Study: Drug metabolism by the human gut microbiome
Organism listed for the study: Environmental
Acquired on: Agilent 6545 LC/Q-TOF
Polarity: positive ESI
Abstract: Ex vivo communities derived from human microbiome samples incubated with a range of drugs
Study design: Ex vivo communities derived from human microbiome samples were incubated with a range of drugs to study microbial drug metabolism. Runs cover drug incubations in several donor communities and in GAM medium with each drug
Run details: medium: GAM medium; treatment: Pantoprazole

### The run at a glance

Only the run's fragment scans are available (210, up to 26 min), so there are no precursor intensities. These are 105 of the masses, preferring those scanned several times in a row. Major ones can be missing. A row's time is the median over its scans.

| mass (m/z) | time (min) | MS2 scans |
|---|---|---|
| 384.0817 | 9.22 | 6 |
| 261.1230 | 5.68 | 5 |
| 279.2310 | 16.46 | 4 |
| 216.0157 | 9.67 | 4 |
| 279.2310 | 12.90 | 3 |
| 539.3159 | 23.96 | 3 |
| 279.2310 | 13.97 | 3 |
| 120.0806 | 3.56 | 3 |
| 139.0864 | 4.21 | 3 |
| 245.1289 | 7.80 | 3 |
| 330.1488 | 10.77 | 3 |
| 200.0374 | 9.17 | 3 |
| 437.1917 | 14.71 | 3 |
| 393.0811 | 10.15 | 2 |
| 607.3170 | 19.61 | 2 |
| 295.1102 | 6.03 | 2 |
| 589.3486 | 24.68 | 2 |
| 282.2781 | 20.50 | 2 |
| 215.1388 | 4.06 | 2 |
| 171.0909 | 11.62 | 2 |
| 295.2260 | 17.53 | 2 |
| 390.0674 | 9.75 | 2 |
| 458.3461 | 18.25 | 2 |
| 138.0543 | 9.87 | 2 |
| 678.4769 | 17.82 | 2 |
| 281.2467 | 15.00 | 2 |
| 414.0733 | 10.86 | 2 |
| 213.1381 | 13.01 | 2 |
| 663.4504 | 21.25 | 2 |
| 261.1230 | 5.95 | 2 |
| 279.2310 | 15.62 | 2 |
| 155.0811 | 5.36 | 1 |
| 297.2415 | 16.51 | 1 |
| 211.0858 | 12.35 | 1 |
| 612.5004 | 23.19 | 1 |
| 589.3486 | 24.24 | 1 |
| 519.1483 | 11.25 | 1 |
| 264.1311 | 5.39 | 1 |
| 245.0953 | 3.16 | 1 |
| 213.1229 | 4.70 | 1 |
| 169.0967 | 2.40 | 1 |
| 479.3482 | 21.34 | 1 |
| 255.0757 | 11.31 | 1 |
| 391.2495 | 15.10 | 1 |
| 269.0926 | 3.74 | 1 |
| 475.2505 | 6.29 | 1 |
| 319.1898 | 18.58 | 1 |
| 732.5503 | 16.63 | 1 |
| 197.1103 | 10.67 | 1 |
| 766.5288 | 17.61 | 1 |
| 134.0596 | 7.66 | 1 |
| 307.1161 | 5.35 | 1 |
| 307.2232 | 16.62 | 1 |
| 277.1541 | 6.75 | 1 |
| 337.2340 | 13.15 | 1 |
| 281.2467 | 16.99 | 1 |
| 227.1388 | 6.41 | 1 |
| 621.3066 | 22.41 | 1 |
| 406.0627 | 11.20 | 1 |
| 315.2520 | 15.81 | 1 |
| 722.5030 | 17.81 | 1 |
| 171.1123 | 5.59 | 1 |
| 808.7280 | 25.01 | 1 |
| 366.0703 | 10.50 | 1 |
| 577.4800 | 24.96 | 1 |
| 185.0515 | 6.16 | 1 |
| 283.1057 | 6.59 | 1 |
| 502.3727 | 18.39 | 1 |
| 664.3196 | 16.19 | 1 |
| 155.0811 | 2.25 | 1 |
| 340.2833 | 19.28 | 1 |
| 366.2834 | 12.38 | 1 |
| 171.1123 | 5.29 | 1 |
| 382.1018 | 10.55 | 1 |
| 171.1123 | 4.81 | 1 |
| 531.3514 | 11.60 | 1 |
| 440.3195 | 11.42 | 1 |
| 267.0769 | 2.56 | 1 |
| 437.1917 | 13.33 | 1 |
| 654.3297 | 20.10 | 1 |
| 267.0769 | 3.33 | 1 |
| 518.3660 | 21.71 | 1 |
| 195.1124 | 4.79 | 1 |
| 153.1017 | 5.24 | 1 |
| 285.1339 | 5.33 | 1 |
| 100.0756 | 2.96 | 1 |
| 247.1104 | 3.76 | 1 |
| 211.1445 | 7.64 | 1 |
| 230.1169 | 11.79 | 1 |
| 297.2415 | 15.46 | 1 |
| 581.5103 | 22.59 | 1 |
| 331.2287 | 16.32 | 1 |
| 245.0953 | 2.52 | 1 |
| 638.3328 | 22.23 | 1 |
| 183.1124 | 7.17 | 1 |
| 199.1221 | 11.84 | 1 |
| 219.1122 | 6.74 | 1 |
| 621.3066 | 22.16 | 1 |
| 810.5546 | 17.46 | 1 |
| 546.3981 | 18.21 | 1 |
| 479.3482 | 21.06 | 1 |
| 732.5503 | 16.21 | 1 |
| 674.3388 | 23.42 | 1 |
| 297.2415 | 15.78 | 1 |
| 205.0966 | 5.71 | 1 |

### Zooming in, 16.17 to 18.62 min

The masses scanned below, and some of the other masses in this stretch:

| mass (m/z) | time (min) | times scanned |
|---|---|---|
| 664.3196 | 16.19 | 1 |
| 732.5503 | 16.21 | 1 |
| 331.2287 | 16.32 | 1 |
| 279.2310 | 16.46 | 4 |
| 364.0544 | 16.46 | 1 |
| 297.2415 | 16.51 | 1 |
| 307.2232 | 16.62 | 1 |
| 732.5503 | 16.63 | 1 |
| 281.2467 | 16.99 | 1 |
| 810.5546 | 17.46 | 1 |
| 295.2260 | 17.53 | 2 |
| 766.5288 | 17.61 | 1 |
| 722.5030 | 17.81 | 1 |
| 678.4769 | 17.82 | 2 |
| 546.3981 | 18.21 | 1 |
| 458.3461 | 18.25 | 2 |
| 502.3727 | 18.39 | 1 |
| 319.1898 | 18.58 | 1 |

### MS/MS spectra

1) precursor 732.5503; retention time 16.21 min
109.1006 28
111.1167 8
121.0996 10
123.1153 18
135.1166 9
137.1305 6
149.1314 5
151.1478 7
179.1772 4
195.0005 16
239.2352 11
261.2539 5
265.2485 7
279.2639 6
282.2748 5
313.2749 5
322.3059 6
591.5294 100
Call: [M+H]+ of PE 35:1, C40H78NO8P (rule-based lipid annotation).
Fragment ions: 109.1006 = C8H13+ | 111.1167 = C8H15+ | 121.0996 = C9H13+ | 123.1153 = C9H15+ | 135.1166 = C10H15+ | 149.1314 = C11H17+ | 151.1478 = C11H19+ | 179.1772 = C13H23+ | 239.2352 = C16H31O+ | 591.5294 = C38H71O4+

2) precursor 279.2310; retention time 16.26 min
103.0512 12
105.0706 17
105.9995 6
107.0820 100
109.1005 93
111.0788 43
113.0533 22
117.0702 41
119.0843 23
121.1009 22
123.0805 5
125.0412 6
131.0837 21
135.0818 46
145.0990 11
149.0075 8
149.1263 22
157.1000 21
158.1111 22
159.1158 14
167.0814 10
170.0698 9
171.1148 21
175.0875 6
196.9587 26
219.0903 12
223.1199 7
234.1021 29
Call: Ion formula probably C18H31O2+. Some main peaks are unassigned, so the spectrum may be mixed.

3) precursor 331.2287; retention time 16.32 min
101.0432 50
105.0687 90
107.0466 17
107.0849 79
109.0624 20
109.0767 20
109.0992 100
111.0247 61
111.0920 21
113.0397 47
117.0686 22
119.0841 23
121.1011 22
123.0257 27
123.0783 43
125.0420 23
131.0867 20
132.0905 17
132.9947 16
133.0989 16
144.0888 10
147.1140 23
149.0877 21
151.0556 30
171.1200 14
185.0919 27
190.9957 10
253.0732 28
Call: Ion formula probably C21H31O3+. The call may need more than this one scan. Some main peaks are unassigned, so the spectrum may be mixed.

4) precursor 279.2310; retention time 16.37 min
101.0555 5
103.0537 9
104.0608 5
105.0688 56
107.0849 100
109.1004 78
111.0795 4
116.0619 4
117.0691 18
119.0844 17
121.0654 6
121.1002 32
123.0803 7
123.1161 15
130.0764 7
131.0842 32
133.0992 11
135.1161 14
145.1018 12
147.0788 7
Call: The ion is C18H31O2+.
Fragment ions: 103.0537 = C8H7+ | 105.0688 = C8H9+ | 107.0849 = C8H11+ | 109.1004 = C8H13+ | 111.0795 = C7H11O+ | 117.0691 = C9H9+ | 119.0844 = C9H11+ | 121.0654 = C8H9O+ | 121.1002 = C9H13+ | 123.0803 = C8H11O+ | 123.1161 = C9H15+ | 131.0842 = C10H11+ | 133.0992 = C10H13+ | 135.1161 = C10H15+ | 145.1018 = C11H13+ | 147.0788 = C10H11O+

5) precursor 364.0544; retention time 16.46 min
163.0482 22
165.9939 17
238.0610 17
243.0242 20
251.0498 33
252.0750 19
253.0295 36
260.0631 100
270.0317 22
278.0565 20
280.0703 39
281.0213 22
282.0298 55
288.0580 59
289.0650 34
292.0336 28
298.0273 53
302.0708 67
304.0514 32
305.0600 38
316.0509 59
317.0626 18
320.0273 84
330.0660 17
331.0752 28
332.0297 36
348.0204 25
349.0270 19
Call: C16H12F2N3O3S+; most likely C16H11F2N3O3S as [M+H]+. No structure assigned.
Fragment ions: 163.0482 = C8H7N2O2+ | 302.0708 = C15H10F2N3O2+ | 316.0509 = C15H8F2N3O3+ | 320.0273 = C14H8F2N3O2S+ | 330.0660 = C16H10F2N3O3+ | 332.0297 = C15H8F2N3O2S+

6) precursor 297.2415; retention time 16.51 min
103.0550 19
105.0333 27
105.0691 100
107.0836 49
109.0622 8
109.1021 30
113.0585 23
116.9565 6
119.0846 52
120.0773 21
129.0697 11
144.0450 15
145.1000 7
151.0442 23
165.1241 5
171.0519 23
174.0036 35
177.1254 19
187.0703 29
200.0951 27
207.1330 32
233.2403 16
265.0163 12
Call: Ion formula probably C18H33O3+.
Fragment ions: 103.0550 = C8H7+ | 105.0333 = C7H5O+ | 105.0691 = C8H9+ | 109.1021 = C8H13+ | 113.0585 = C6H9O2+ | 119.0846 = C9H11+ | 129.0697 = C10H9+ | 145.1000 = C11H13+

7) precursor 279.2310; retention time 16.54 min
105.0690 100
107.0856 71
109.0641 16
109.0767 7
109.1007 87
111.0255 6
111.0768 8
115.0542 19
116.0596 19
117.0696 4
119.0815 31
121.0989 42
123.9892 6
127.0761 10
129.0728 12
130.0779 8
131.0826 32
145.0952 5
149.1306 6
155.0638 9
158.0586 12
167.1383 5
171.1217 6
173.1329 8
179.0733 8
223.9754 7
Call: C18H31O2+; most likely C18H30O2 as [M+H]+. No structure assigned. A better scan would help confirm this.
Fragment ions: 105.0690 = C8H9+ | 107.0856 = C8H11+ | 109.0641 = C7H9O+ | 109.1007 = C8H13+ | 115.0542 = C9H7+ | 117.0696 = C9H9+ | 127.0761 = C7H11O2+ | 149.1306 = C11H17+

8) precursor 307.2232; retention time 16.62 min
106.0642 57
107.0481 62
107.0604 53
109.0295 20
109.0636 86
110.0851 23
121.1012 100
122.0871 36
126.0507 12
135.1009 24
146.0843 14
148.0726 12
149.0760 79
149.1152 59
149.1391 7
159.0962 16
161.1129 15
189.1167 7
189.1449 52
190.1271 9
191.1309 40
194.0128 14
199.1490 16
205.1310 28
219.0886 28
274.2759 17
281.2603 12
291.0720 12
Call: By mass alone: 149.1391 C5H17N4O+, 149.1152 C7H17O3+, 135.1009 C6H15O3+. No confident formula. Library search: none.

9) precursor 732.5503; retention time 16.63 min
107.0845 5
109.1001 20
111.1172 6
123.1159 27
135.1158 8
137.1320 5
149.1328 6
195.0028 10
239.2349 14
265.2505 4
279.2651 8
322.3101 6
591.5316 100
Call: [M+H]+ of PE 35:1, C40H78NO8P (rule-based lipid annotation).
Fragment ions: 107.0845 = C8H11+ | 109.1001 = C8H13+ | 111.1172 = C8H15+ | 123.1159 = C9H15+ | 135.1158 = C10H15+ | 137.1320 = C10H17+ | 149.1328 = C11H17+ | 239.2349 = C16H31O+ | 265.2505 = C18H33O+ | 279.2651 = C19H35O+ | 322.3101 = C21H40NO+ | 591.5316 = C38H71O4+

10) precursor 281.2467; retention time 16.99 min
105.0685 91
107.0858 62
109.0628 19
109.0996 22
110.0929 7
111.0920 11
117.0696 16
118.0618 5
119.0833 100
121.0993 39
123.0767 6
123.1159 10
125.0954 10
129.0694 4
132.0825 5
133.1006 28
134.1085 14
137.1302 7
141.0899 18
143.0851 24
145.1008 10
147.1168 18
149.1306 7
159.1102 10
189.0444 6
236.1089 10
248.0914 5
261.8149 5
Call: C18H33O2+; most likely C18H32O2 as [M+H]+. No structure assigned.
Fragment ions: 105.0685 = C8H9+ | 107.0858 = C8H11+ | 109.0996 = C8H13+ | 117.0696 = C9H9+ | 121.0993 = C9H13+ | 123.1159 = C9H15+ | 125.0954 = C8H13O+ | 133.1006 = C10H13+ | 141.0899 = C8H13O2+ | 145.1008 = C11H13+ | 147.1168 = C11H15+ | 149.1306 = C11H17+

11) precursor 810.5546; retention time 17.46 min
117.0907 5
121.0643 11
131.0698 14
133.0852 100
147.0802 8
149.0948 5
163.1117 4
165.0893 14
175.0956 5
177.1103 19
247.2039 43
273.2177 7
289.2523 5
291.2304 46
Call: [M+NH4]+ of C41H76O14; a weak lead is CCCCCCCCCc1ccc(OCCOCCOCCOCCOCCOCCOCCOCCOCCOCCOCCOCCOCCO)cc1 or something close to it. Likely class: Phenol ethers.
Fragment ions: 117.0907 = C6H13O2+ | 121.0643 = C8H9O+ | 131.0698 = C6H11O3+ | 133.0852 = C6H13O3+ | 147.0802 = C10H11O+ | 149.0948 = C10H13O+ | 163.1117 = C11H15O+ | 165.0893 = C10H13O2+ | 175.0956 = C8H15O4+ | 177.1103 = C8H17O4+ | 247.2039 = C17H27O+ | 289.2523 = C20H33O+ | 291.2304 = C19H31O2+
Chance of each structure for C41H76O14 [M+NH4]+: CCCCCCCCCc1ccc(OCCOCCOCCOCCOCCOCCOCCOCCOCCOCCOCCOCCOCCO)cc1: 0.38 | CCC(C)CCC(CC)c1ccc(OCCOCCOCCOCCOCCOCCOCCOCCOCCOCCOCCOCCOCCO)cc1: 0.06 | CCCCCCC(C)(C)c1ccc(OCCOCCOCCOCCOCCOCCOCCOCCOCCOCCOCCOCCOCCO)cc1: 0.05 | CCCCCC(C)(CC)c1ccc(OCCOCCOCCOCCOCCOCCOCCOCCOCCOCCOCCOCCOCCO)cc1: 0.04 | none of these: 0.47

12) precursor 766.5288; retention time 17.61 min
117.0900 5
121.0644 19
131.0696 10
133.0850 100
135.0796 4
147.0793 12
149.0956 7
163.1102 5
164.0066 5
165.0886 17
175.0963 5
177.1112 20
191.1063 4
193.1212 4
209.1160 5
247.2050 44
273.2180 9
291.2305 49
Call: [M+NH4]+ of C39H72O13; a weak lead is CCCCCCCCCc1ccc(OCCOCCOCCOCCOCCOCCOCCOCCOCCOCCOCCOCCO)cc1 or something close to it. Likely class: Phenol ethers.
Fragment ions: 117.0900 = C6H13O2+ | 121.0644 = C8H9O+ | 131.0696 = C6H11O3+ | 133.0850 = C6H13O3+ | 135.0796 = C9H11O+ | 147.0793 = C10H11O+ | 149.0956 = C10H13O+ | 163.1102 = C11H15O+ | 175.0963 = C8H15O4+ | 177.1112 = C8H17O4+ | 191.1063 = C12H15O2+ | 193.1212 = C12H17O2+ | 209.1160 = C12H17O3+ | 247.2050 = C17H27O+ | 273.2180 = C19H29O+ | 291.2305 = C19H31O2+
Chance of each structure for C39H72O13 [M+NH4]+: CCCCCCCCCc1ccc(OCCOCCOCCOCCOCCOCCOCCOCCOCCOCCOCCOCCO)cc1: 0.36 | CCC(C)CCC(CC)c1ccc(OCCOCCOCCOCCOCCOCCOCCOCCOCCOCCOCCOCCO)cc1: 0.04 | CCCCCCC(C)(C)c1ccc(OCCOCCOCCOCCOCCOCCOCCOCCOCCOCCOCCOCCO)cc1: 0.03 | none of these: 0.57

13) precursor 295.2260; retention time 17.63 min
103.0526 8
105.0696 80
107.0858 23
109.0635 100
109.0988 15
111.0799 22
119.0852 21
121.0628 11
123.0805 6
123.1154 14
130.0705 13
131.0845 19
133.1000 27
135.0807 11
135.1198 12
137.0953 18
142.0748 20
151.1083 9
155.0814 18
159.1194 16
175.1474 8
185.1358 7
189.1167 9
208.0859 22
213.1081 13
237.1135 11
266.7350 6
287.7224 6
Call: Ion formula probably C18H31O3+.
Fragment ions: 103.0526 = C8H7+ | 105.0696 = C8H9+ | 107.0858 = C8H11+ | 109.0635 = C7H9O+ | 111.0799 = C7H11O+ | 119.0852 = C9H11+ | 123.0805 = C8H11O+ | 123.1154 = C9H15+ | 131.0845 = C10H11+ | 133.1000 = C10H13+ | 135.0807 = C9H11O+ | 137.0953 = C9H13O+ | 175.1474 = C13H19+

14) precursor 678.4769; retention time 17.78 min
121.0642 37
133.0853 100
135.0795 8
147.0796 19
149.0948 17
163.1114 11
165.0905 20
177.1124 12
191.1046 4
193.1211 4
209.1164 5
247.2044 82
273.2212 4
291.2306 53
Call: [M+NH4]+ of C35H64O11; a weak lead is CCCCCCCCCc1ccc(OCCOCCOCCOCCOCCOCCOCCOCCOCCOCCO)cc1 or something close to it. A better scan would help confirm this.
Fragment ions: 121.0642 = C8H9O+ | 133.0853 = C6H13O3+ | 135.0795 = C9H11O+ | 147.0796 = C10H11O+ | 149.0948 = C10H13O+ | 163.1114 = C11H15O+ | 165.0905 = C10H13O2+ | 177.1124 = C8H17O4+ | 191.1046 = C12H15O2+ | 193.1211 = C12H17O2+ | 209.1164 = C12H17O3+ | 247.2044 = C17H27O+ | 273.2212 = C19H29O+ | 291.2306 = C19H31O2+
Chance of each structure for C35H64O11 [M+NH4]+: CCCCCCCCCc1ccc(OCCOCCOCCOCCOCCOCCOCCOCCOCCOCCO)cc1: 0.27 | CC(C)CC(C)CC(C)c1ccc(OCCOCCOCCOCCOCCOCCOCCOCCOCCOCCO)cc1: 0.05 | CCC(C)CCC(CC)c1ccc(OCCOCCOCCOCCOCCOCCOCCOCCOCCOCCO)cc1: 0.05 | CCCCCCC(C)(C)c1ccc(OCCOCCOCCOCCOCCOCCOCCOCCOCCOCCO)cc1: 0.03 | none of these: 0.60

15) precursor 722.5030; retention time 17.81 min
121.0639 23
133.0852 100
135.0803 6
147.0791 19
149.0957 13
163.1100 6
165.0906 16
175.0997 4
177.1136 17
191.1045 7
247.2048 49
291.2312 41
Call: [M+NH4]+ of C37H68O12; a weak lead is CCCCCCCCCc1ccc(OCCOCCOCCOCCOCCOCCOCCOCCOCCOCCOCCO)cc1 or something close to it. Likely class: Phenol ethers.
Fragment ions: 121.0639 = C8H9O+ | 133.0852 = C6H13O3+ | 135.0803 = C9H11O+ | 147.0791 = C10H11O+ | 149.0957 = C10H13O+ | 163.1100 = C11H15O+ | 165.0906 = C10H13O2+ | 191.1045 = C12H15O2+ | 247.2048 = C17H27O+ | 291.2312 = C19H31O2+
Chance of each structure for C37H68O12 [M+NH4]+: CCCCCCCCCc1ccc(OCCOCCOCCOCCOCCOCCOCCOCCOCCOCCOCCO)cc1: 0.39 | CCCCCCC(C)(C)c1ccc(OCCOCCOCCOCCOCCOCCOCCOCCOCCOCCOCCO)cc1: 0.05 | CCC(C)CCC(CC)c1ccc(OCCOCCOCCOCCOCCOCCOCCOCCOCCOCCOCCO)cc1: 0.05 | CCCCCC(C)(CC)c1ccc(OCCOCCOCCOCCOCCOCCOCCOCCOCCOCCOCCO)cc1: 0.04 | none of these: 0.47

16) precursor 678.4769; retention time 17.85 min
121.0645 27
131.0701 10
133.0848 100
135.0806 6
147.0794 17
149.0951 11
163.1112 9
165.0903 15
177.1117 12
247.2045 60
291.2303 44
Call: [M+NH4]+ of C35H64O11; a weak lead is CCCCCCCCCc1ccc(OCCOCCOCCOCCOCCOCCOCCOCCOCCOCCO)cc1 or something close to it. A better scan would help confirm this.
Fragment ions: 121.0645 = C8H9O+ | 131.0701 = C6H11O3+ | 133.0848 = C6H13O3+ | 135.0806 = C9H11O+ | 147.0794 = C10H11O+ | 149.0951 = C10H13O+ | 163.1112 = C11H15O+ | 165.0903 = C10H13O2+ | 177.1117 = C8H17O4+ | 247.2045 = C17H27O+ | 291.2303 = C19H31O2+
Chance of each structure for C35H64O11 [M+NH4]+: CCCCCCCCCc1ccc(OCCOCCOCCOCCOCCOCCOCCOCCOCCOCCO)cc1: 0.27 | CC(C)CC(C)CC(C)c1ccc(OCCOCCOCCOCCOCCOCCOCCOCCOCCOCCO)cc1: 0.05 | CCC(C)CCC(CC)c1ccc(OCCOCCOCCOCCOCCOCCOCCOCCOCCOCCO)cc1: 0.05 | CCCCCCC(C)(C)c1ccc(OCCOCCOCCOCCOCCOCCOCCOCCOCCOCCO)cc1: 0.03 | none of these: 0.60

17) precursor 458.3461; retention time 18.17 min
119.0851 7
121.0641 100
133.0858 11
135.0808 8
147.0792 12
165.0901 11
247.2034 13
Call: [M+NH4]+ of C25H44O6; best candidate, uncertain: CCCCCCCCCc1ccc(OCCOCCOCCOCCOCCO)cc1.
Fragment ions: 119.0851 = C9H11+ | 121.0641 = C8H9O+ | 135.0808 = C9H11O+ | 147.0792 = C10H11O+ | 165.0901 = C10H13O2+ | 247.2034 = C17H27O+
Chance of each structure for C25H44O6 [M+NH4]+: CCCCCCCCCc1ccc(OCCOCCOCCOCCOCCO)cc1: 0.64 | none of these: 0.36

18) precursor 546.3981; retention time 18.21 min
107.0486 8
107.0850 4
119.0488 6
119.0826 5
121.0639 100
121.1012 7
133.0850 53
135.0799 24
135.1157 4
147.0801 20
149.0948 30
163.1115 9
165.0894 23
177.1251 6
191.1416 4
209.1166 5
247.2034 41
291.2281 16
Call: C29H56NO8+; most likely C29H52O8 as [M+NH4]+. No structure assigned. A better scan would help confirm this.
Fragment ions: 107.0486 = C7H7O+ | 107.0850 = C8H11+ | 119.0488 = C8H7O+ | 121.0639 = C8H9O+ | 121.1012 = C9H13+ | 135.0799 = C9H11O+ | 135.1157 = C10H15+ | 147.0801 = C10H11O+ | 149.0948 = C10H13O+ | 163.1115 = C11H15O+ | 165.0894 = C10H13O2+ | 177.1251 = C12H17O+ | 191.1416 = C13H19O+ | 209.1166 = C12H17O3+ | 247.2034 = C17H27O+
Chance of each structure for C29H52O8 [M+NH4]+: CCCCCCCCCc1ccc(OCCOCCOCCOCCOCCOCCOCCO)cc1: 0.47 | CCCCCCCCCc1ccccc1OCCOCCOCCOCCOCCOCCOCCO: 0.05 | none of these: 0.48

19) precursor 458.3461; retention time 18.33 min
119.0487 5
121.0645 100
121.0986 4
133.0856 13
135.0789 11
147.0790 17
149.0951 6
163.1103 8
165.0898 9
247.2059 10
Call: [M+NH4]+ of C25H44O6; best candidate, uncertain: CCCCCCCCCc1ccc(OCCOCCOCCOCCOCCO)cc1.
Fragment ions: 119.0487 = C8H7O+ | 121.0645 = C8H9O+ | 135.0789 = C9H11O+ | 147.0790 = C10H11O+ | 149.0951 = C10H13O+ | 163.1103 = C11H15O+ | 165.0898 = C10H13O2+ | 247.2059 = C17H27O+
Chance of each structure for C25H44O6 [M+NH4]+: CCCCCCCCCc1ccc(OCCOCCOCCOCCOCCO)cc1: 0.64 | none of these: 0.36

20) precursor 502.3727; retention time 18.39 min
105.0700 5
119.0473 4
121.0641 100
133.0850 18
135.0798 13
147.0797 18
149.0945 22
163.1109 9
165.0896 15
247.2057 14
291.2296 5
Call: [M+NH4]+ of C27H48O7; best candidate, uncertain: CCCCCCCCCc1ccc(OCCOCCOCCOCCOCCOCCO)cc1. Likely class: Phenol ethers.
Fragment ions: 105.0700 = C8H9+ | 119.0473 = C8H7O+ | 121.0641 = C8H9O+ | 135.0798 = C9H11O+ | 147.0797 = C10H11O+ | 149.0945 = C10H13O+ | 163.1109 = C11H15O+ | 165.0896 = C10H13O2+ | 247.2057 = C17H27O+
Chance of each structure for C27H48O7 [M+NH4]+: CCCCCCCCCc1ccc(OCCOCCOCCOCCOCCOCCO)cc1: 0.63 | none of these: 0.37

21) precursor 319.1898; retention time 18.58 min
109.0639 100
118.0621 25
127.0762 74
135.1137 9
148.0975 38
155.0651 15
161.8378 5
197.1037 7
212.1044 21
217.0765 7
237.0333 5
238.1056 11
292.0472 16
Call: Ion formula probably C19H27O4+.
Fragment ions: 109.0639 = C7H9O+ | 127.0762 = C7H11O2+

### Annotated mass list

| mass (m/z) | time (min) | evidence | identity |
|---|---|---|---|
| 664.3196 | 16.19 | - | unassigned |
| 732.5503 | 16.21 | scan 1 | PE 35:1, C40H78NO8P [M+H]+ |
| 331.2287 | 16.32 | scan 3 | tentatively C21H31O3+ (the spectrum may be mixed) |
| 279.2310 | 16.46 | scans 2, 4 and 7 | probably C18H30O2 [M+H]+ |
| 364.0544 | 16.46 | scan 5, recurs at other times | probably C16H11F2N3O3S [M+H]+ (perhaps background, or a peak's tail) |
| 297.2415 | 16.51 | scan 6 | tentatively C18H33O3+ |
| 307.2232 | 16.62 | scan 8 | unassigned |
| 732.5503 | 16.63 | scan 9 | PE 35:1, C40H78NO8P [M+H]+ |
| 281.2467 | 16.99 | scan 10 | probably C18H32O2 [M+H]+ |
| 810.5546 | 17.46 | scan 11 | tentatively CCCCCCCCCc1ccc(OCCOCCOCCOCCOCCOCCOCCOCCOCCOCCOCCOCCOCCO)cc1 or an isomer, C41H76O14 [M+NH4]+, usually a lab contaminant |
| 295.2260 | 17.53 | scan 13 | tentatively C18H31O3+ |
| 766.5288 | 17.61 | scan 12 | tentatively CCCCCCCCCc1ccc(OCCOCCOCCOCCOCCOCCOCCOCCOCCOCCOCCOCCO)cc1 or an isomer, C39H72O13 [M+NH4]+, usually a lab contaminant |
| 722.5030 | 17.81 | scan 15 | tentatively CCCCCCCCCc1ccc(OCCOCCOCCOCCOCCOCCOCCOCCOCCOCCOCCO)cc1 or an isomer, C37H68O12 [M+NH4]+, usually a lab contaminant |
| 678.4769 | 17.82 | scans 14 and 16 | tentatively CCCCCCCCCc1ccc(OCCOCCOCCOCCOCCOCCOCCOCCOCCOCCO)cc1 or an isomer, C35H64O11 [M+NH4]+, usually a lab contaminant |
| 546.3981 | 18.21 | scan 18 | probably C29H52O8 [M+NH4]+ |
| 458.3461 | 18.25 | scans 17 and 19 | tentatively CCCCCCCCCc1ccc(OCCOCCOCCOCCOCCO)cc1, C25H44O6 [M+NH4]+, usually a lab contaminant |
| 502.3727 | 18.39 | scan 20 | tentatively CCCCCCCCCc1ccc(OCCOCCOCCOCCOCCOCCO)cc1, C27H48O7 [M+NH4]+, usually a lab contaminant |
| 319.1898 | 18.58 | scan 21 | tentatively C19H27O4+ |